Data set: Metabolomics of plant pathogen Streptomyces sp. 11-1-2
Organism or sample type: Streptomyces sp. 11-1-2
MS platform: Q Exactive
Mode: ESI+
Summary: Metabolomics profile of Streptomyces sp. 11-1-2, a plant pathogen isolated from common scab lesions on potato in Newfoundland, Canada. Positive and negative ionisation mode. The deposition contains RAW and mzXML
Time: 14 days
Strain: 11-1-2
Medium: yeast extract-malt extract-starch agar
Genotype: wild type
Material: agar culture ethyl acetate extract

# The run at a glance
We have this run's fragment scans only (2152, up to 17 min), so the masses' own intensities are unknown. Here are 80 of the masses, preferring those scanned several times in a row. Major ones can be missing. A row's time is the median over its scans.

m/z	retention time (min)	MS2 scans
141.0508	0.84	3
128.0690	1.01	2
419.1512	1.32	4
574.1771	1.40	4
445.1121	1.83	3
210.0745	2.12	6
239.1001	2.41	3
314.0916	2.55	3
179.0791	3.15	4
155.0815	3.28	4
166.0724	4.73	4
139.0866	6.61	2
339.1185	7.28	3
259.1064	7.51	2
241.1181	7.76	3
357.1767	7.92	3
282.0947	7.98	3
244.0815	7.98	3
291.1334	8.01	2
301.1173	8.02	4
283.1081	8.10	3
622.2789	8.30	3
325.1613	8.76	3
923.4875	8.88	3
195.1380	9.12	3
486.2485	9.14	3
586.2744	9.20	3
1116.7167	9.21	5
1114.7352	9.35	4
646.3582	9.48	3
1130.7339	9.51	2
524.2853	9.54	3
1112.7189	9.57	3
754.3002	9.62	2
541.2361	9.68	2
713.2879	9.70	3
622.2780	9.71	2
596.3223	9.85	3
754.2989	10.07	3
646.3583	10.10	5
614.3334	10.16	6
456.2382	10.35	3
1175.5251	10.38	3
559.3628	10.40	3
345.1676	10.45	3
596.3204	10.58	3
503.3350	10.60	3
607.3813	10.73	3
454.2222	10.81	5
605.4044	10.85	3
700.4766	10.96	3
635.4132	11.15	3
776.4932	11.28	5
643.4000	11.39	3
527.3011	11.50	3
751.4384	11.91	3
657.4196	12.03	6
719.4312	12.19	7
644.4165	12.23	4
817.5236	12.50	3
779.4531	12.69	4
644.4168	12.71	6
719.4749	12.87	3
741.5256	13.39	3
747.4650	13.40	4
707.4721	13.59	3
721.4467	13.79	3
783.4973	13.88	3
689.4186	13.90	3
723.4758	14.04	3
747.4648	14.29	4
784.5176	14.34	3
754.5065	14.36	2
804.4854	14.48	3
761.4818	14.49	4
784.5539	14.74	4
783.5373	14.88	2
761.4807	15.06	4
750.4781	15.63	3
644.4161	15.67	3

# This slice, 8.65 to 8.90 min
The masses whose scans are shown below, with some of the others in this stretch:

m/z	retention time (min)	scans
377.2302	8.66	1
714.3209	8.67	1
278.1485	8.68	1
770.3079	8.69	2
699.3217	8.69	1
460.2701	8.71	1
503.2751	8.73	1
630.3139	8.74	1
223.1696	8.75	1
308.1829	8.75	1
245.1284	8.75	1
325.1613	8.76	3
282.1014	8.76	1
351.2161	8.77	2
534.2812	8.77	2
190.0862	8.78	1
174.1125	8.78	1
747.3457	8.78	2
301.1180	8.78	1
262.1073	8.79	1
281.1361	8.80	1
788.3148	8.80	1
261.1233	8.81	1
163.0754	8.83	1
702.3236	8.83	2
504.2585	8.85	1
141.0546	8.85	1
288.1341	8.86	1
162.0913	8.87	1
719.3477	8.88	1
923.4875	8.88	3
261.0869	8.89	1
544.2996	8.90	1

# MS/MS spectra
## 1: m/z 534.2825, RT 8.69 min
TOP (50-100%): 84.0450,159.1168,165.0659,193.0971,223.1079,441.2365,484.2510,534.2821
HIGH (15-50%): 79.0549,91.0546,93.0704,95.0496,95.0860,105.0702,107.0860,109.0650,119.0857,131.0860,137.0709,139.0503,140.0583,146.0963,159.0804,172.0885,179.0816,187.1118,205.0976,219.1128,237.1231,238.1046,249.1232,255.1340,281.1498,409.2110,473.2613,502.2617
By mass alone: 159.1168 C12H15+, 159.0804 C11H11O+, 146.0963 C10H12N+, 139.0503 C6H7N2O2+, 137.0709 C7H9N2O+, 131.0860 C10H11+, 119.0857 C9H11+, 109.0650 C7H9O+, 107.0860 C8H11+, 105.0702 C8H9+, 95.0860 C7H11+, 95.0496 C6H7O+, 93.0704 C7H9+, 91.0546 C7H7+, 84.0450 C4H6NO+. Commonly read as 91.0546 (benzyl or tropylium), 84.0450 (glutamate or glutamine fragment), though other structures fit.

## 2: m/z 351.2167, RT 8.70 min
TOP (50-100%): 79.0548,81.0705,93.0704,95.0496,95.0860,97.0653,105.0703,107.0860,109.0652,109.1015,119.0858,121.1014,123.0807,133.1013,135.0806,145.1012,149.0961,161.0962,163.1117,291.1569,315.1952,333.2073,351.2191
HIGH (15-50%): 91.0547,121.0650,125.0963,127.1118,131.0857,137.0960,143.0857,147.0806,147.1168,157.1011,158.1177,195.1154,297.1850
Best ion formula, uncertain: C20H31O5+. (p = 0.75).
Annotated peaks:
- 79.0548: C6H7+
- 81.0705: C6H9+
- 91.0547: C7H7+
- 93.0704: C7H9+
- 95.0496: C6H7O+
- 95.0860: C7H11+
- 97.0653: C6H9O+
- 105.0703: C8H9+
- 107.0860: C8H11+
- 109.0652: C7H9O+
- 109.1015: C8H13+
- 119.0858: C9H11+
- 121.0650: C8H9O+
- 121.1014: C9H13+
- 123.0807: C8H11O+
- 125.0963: C8H13O+
- 127.1118: C8H15O+
- 131.0857: C10H11+
- 133.1013: C10H13+
- 135.0806: C9H11O+
- 137.0960: C9H13O+
- 143.0857: C11H11+
- 145.1012: C11H13+
- 147.0806: C10H11O+
- 147.1168: C11H15+
- 149.0961: C10H13O+
- 157.1011: C12H13+
- 161.0962: C11H13O+
- 163.1117: C11H15O+
- 297.1850: C20H25O2+
- 315.1952: C20H27O3+
- 333.2073: C20H29O4+
- 351.2191: precursor

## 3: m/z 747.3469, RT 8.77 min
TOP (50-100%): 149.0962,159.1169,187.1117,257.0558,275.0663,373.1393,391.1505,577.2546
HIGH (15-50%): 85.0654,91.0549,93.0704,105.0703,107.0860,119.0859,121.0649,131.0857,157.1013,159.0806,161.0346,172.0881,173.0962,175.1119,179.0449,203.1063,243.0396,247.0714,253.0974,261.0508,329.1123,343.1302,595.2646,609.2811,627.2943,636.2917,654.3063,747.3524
By mass alone: 161.0346 C8H5N2O2+, 159.1169 C12H15+, 157.1013 C12H13+, 149.0962 C10H13O+, 131.0857 C10H11+, 121.0649 C8H9O+, 119.0859 C9H11+, 107.0860 C8H11+, 105.0703 C8H9+, 93.0704 C7H9+, 91.0549 C7H7+, 85.0654 C5H9O+. Commonly read as 91.0549 (benzyl or tropylium), though other structures fit.

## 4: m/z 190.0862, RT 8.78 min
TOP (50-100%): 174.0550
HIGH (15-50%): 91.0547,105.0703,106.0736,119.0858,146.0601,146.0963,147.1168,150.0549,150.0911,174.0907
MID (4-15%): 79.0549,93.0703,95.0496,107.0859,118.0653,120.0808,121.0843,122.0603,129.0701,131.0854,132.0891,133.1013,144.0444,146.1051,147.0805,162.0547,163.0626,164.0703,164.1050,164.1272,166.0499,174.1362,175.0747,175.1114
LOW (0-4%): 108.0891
Likely formula C11H11NO2 ([M+H]+, ion C11H12NO2+). (p = 0.84).
Annotated peaks:
- 79.0549: C6H7+
- 91.0547: C7H7+
- 93.0703: C7H9+
- 95.0496: C6H7O+
- 105.0703: C8H9+
- 107.0859: C8H11+
- 118.0653: C8H8N+
- 119.0858: C9H11+
- 120.0808: C8H10N+
- 122.0603: C7H8NO+
- 129.0701: C10H9+
- 131.0854: C10H11+
- 144.0444: C9H6NO+
- 146.0601: C9H8NO+
- 146.0963: C10H12N+
- 147.0805: C10H11O+
- 150.0549: C8H8NO2+
- 162.0547: C9H8NO2+
- 164.0703: C9H10NO2+
- 174.0550: C10H8NO2+
Candidates for C11H11NO2 [M+H]+, with the chance of each:
- backebergine, COc1cc2ccncc2cc1OC (0.18)
- 3,3-dimethylindole-6-carboxylic acid, CC1(C)C=Nc2cc(C(=O)O)ccc21 (0.03)
- not listed (0.79)

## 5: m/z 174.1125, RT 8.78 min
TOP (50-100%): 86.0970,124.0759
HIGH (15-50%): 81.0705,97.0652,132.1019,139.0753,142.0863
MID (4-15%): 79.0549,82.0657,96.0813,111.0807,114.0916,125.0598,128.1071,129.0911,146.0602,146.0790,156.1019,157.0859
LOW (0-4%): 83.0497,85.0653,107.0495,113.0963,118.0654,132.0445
Likely formula C8H15NO3 ([M+H]+, ion C8H16NO3+). (p = 0.95).
Annotated peaks:
- 79.0549: C6H7+
- 81.0705: C6H9+
- 82.0657: C5H8N+
- 86.0970: C5H12N+
- 96.0813: C6H10N+
- 97.0652: C6H9O+
- 111.0807: C7H11O+
- 114.0916: C6H12NO+
- 124.0759: C7H10NO+
- 125.0598: C7H9O2+
- 128.1071: C7H14NO+
- 129.0911: C7H13O2+
- 132.1019: C6H14NO2+
- 139.0753: C8H11O2+
- 142.0863: C7H12NO2+
- 156.1019: C8H14NO2+
- 157.0859: C8H13O3+
Candidates for C8H15NO3 [M+H]+, with the chance of each:
- N-acetyl-l-leucine, CC(=O)NC(CC(C)C)C(=O)O (0.12)
- not listed (0.88)

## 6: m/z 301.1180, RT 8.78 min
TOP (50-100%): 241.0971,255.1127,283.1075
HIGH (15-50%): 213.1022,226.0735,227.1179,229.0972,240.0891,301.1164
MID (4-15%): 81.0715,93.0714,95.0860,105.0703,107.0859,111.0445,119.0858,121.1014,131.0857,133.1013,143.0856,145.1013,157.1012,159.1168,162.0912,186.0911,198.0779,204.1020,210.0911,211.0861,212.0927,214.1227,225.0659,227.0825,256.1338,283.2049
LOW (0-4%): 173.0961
Likely formula C16H16N2O4 ([M+H]+, ion C16H17N2O4+). (p = 0.87).
Annotated peaks:
- 95.0860: C7H11+
- 105.0703: C8H9+
- 107.0859: C8H11+
- 111.0445: C6H7O2+
- 119.0858: C9H11+
- 121.1014: C9H13+
- 131.0857: C10H11+
- 133.1013: C10H13+
- 143.0856: C11H11+
- 145.1013: C11H13+
- 157.1012: C12H13+
- 159.1168: C12H15+
- 162.0912: C10H12NO+
- 186.0911: C12H12NO+
- 204.1020: C12H14NO2+
- 210.0911: C14H12NO+
- 211.0861: C13H11N2O+
- 212.0927: C10H14NO4+
- 213.1022: C13H13N2O+
- 214.1227: C14H16NO+
- 225.0659: C13H9N2O2+
- 226.0735: C13H10N2O2+•
- 227.0825: C13H11N2O2+
- 227.1179: C14H15N2O+
- 229.0972: C13H13N2O2+
- 240.0891: C14H12N2O2+•
- 241.0971: C14H13N2O2+
- 255.1127: C15H15N2O2+
- 283.1075: C16H15N2O3+
- 301.1164: precursor
Candidates for C16H16N2O4 [M+H]+, with the chance of each:
- C=CC1=C(C)C(=CC2=NC(=O)C(CCC(=O)O)=C2C)NC1=O (0.15)
- not listed (0.85)

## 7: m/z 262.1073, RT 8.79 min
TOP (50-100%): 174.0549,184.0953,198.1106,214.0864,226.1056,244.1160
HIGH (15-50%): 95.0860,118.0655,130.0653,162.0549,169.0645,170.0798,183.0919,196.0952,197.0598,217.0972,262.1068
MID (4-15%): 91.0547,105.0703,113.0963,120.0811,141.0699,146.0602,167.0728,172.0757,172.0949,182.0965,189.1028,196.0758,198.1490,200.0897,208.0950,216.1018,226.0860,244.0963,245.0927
Best ion formula, uncertain: C14H16NO4+.

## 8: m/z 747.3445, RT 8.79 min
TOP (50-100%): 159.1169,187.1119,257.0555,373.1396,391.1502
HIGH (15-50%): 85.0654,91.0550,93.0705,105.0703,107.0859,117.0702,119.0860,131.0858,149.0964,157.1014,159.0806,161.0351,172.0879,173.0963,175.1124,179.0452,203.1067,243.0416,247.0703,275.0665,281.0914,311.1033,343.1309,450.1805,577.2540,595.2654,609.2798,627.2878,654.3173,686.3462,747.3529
By mass alone: 159.1169 C12H15+, 157.1014 C12H13+, 149.0964 C10H13O+, 131.0858 C10H11+, 119.0860 C9H11+, 117.0702 C9H9+, 107.0859 C8H11+, 105.0703 C8H9+, 93.0705 C7H9+.

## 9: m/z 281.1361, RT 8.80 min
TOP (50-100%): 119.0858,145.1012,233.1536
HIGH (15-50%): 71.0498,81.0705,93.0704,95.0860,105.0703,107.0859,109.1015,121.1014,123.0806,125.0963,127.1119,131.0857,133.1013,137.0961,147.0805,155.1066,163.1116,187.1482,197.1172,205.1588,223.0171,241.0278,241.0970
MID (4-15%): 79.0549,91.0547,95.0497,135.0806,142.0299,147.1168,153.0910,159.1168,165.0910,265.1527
By mass alone: 155.1066 C9H15O2+, 145.1012 C11H13+, 137.0961 C9H13O+, 131.0857 C10H11+, 127.1119 C8H15O+, 125.0963 C8H13O+, 123.0806 C8H11O+, 121.1014 C9H13+, 119.0858 C9H11+, 109.1015 C8H13+, 107.0859 C8H11+, 105.0703 C8H9+, 95.0860 C7H11+, 95.0497 C6H7O+, 93.0704 C7H9+, 91.0547 C7H7+, 81.0705 C6H9+.

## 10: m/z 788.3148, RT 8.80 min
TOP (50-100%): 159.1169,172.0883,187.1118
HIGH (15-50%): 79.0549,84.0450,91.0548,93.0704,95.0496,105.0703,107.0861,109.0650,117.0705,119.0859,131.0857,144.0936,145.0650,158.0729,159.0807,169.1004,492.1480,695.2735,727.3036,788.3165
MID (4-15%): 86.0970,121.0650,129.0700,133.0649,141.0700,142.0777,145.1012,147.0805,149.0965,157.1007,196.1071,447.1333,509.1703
By mass alone: 159.1169 C12H15+, 149.0965 C10H13O+, 145.1012 C11H13+, 141.0700 C11H9+, 131.0857 C10H11+, 129.0700 C10H9+, 121.0650 C8H9O+, 119.0859 C9H11+, 117.0705 C9H9+, 109.0650 C7H9O+, 107.0861 C8H11+, 105.0703 C8H9+, 95.0496 C6H7O+, 93.0704 C7H9+, 91.0548 C7H7+, 86.0970 C5H12N+. Commonly read as 91.0548 (benzyl or tropylium), though other structures fit.

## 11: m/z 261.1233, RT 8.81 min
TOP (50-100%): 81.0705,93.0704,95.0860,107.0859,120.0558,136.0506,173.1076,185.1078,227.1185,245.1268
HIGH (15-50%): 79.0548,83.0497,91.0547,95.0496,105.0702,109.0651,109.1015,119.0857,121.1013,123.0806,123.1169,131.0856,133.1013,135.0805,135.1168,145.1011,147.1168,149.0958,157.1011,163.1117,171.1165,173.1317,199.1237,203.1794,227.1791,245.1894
Best ion formula, uncertain: C14H17N2O3+. This spectrum alone may not be enough to confirm it. (p = 0.77).
Annotated peaks:
- 79.0548: C6H7+
- 81.0705: C6H9+
- 83.0497: C5H7O+
- 91.0547: C7H7+
- 93.0704: C7H9+
- 95.0496: C6H7O+
- 95.0860: C7H11+
- 105.0702: C8H9+
- 107.0859: C8H11+
- 109.0651: C7H9O+
- 109.1015: C8H13+
- 119.0857: C9H11+
- 121.1013: C9H13+
- 123.0806: C8H11O+
- 131.0856: C10H11+
- 133.1013: C10H13+
- 135.0805: C9H11O+
- 135.1168: C10H15+
- 145.1011: C11H13+
- 147.1168: C11H15+
- 149.0958: C10H13O+
- 157.1011: C12H13+
- 163.1117: C11H15O+
- 171.1165: C13H15+
- 173.1076: C11H13N2+
- 185.1078: C12H13N2+
- 199.1237: C13H15N2+
Candidates for C14H16N2O3 [M+H]+, with the chance of each:
- O=C(O)CCCNCC(=O)c1c[nH]c2ccccc12 (in silico) (0.10)
- N-(4-acetylphenyl)-2-(2-oxopyrrolidin-1-yl)acetamide, CC(=O)c1ccc(NC(=O)CN2CCCC2=O)cc1 (0.05)
- not listed (0.85)

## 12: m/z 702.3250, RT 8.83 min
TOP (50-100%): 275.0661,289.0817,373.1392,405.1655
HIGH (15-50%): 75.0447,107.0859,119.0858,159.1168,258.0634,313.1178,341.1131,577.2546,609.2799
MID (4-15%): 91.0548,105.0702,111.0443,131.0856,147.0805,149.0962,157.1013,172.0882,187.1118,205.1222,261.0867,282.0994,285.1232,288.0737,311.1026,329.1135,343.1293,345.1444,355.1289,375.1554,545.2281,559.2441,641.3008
By mass alone: 159.1168 C12H15+, 157.1013 C12H13+, 149.0962 C10H13O+, 131.0856 C10H11+, 119.0858 C9H11+, 111.0443 C6H7O2+, 107.0859 C8H11+, 105.0702 C8H9+, 91.0548 C7H7+.

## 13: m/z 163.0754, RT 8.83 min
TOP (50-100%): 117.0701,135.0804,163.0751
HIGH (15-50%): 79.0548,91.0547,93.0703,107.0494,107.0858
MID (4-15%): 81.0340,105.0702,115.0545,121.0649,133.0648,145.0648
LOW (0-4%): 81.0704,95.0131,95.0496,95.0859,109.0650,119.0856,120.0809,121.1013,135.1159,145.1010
Composition C10H11O2+; not identified further. (p = 1.00).
Annotated peaks:
- 79.0548: C6H7+
- 81.0340: C5H5O+
- 91.0547: C7H7+
- 93.0703: C7H9+
- 95.0496: C6H7O+
- 105.0702: C8H9+
- 107.0494: C7H7O+
- 107.0858: C8H11+
- 109.0650: C7H9O+
- 115.0545: C9H7+
- 117.0701: C9H9+
- 121.0649: C8H9O+
- 133.0648: C9H9O+
- 135.0804: C9H11O+
- 145.0648: C10H9O+
- 163.0751: precursor

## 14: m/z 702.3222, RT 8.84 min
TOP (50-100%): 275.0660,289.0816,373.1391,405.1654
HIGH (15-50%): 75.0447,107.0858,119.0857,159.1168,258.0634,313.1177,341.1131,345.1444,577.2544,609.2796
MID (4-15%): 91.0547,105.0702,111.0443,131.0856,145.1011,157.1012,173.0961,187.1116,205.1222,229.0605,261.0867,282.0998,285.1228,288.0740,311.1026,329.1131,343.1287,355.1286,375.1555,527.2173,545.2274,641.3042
Candidate ion formulas, none certain: C31H54NNaO13P+, score 0.57. If right, neutral C31H54NO13P, [M+Na]+. If C31H54NNaO13P+: assigned product ions: 609.2796 C29H47NaO10P+, 405.1654 C16H31NaO8P+, 375.1555 C15H29NaO7P+, 373.1391 C15H27NaO7P+, 355.1286 C15H25NaO6P+, 345.1444 C14H27NaO6P+, 343.1287 C14H25NaO6P+, 341.1131 C14H23NaO6P+, 329.1131 C13H23NaO6P+, 313.1177 C13H23NaO5P+, 311.1026 C13H21NaO5P+, 289.0816 C10H19NaO6P+, 285.1228 C12H23NaO4P+, 275.0660 C9H17NaO6P+, 261.0867 C9H19NaO5P+, 229.0605 C8H15NaO4P+, 205.1222 C13H17O2+, 187.1116 C13H15O+, 173.0961 C12H13O+, 159.1168 C12H15+, 157.1012 C12H13+, 145.1011 C11H13+, 131.0856 C10H11+, 119.0857 C9H11+, 111.0443 C6H7O2+, 107.0858 C8H11+, 105.0702 C8H9+, 91.0547 C7H7+, 75.0447 C3H7O2+.

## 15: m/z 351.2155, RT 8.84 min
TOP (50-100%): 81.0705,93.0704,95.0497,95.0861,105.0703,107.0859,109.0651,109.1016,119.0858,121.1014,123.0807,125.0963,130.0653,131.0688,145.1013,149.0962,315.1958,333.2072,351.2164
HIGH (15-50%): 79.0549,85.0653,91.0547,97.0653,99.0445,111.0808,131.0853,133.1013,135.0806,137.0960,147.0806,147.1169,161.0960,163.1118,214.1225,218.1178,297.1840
Best ion formula, uncertain: C20H31O5+. (p = 0.75).
Annotated peaks:
- 79.0549: C6H7+
- 81.0705: C6H9+
- 85.0653: C5H9O+
- 91.0547: C7H7+
- 93.0704: C7H9+
- 95.0497: C6H7O+
- 95.0861: C7H11+
- 97.0653: C6H9O+
- 99.0445: C5H7O2+
- 105.0703: C8H9+
- 107.0859: C8H11+
- 109.0651: C7H9O+
- 109.1016: C8H13+
- 111.0808: C7H11O+
- 119.0858: C9H11+
- 121.1014: C9H13+
- 123.0807: C8H11O+
- 125.0963: C8H13O+
- 131.0853: C10H11+
- 133.1013: C10H13+
- 135.0806: C9H11O+
- 137.0960: C9H13O+
- 145.1013: C11H13+
- 147.0806: C10H11O+
- 147.1169: C11H15+
- 149.0962: C10H13O+
- 161.0960: C11H13O+
- 163.1118: C11H15O+
- 315.1958: C20H27O3+
- 333.2072: C20H29O4+
- 351.2164: precursor

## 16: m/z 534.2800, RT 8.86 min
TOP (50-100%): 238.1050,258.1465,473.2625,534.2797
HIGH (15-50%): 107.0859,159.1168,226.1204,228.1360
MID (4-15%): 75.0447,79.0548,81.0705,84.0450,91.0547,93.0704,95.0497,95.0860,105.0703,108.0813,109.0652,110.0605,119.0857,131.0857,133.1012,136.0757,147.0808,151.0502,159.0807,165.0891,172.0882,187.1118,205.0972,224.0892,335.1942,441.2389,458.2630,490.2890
By mass alone: 159.1168 C12H15+, 136.0757 C8H10NO+, 131.0857 C10H11+, 119.0857 C9H11+, 110.0605 C6H8NO+, 109.0652 C7H9O+, 108.0813 C7H10N+, 107.0859 C8H11+, 105.0703 C8H9+, 95.0860 C7H11+, 95.0497 C6H7O+, 93.0704 C7H9+, 84.0450 C4H6NO+, 81.0705 C6H9+, 79.0548 C6H7+.

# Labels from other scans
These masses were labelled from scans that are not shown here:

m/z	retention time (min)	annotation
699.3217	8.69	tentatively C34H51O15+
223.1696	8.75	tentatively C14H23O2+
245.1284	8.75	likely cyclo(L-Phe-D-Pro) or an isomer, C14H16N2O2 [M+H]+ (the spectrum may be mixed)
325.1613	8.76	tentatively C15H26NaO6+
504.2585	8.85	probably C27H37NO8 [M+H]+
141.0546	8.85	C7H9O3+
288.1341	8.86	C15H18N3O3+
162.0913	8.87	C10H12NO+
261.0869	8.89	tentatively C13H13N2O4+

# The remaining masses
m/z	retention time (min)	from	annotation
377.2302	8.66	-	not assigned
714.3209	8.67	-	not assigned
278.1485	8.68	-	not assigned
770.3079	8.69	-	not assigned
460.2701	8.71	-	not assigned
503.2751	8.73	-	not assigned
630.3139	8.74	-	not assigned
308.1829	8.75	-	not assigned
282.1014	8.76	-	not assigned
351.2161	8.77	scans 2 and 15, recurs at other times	tentatively C20H31O5+ (perhaps background, or a peak's tail)
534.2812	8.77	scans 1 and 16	not assigned
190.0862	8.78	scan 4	probably C11H11NO2 [M+H]+
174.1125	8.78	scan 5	probably C8H15NO3 [M+H]+
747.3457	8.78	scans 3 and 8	not assigned
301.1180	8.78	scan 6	probably C16H16N2O4 [M+H]+
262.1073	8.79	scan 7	tentatively C14H16NO4+
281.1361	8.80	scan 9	not assigned
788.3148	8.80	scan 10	not assigned
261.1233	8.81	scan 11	tentatively C14H17N2O3+
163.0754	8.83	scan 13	C10H11O2+
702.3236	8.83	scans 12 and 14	not assigned
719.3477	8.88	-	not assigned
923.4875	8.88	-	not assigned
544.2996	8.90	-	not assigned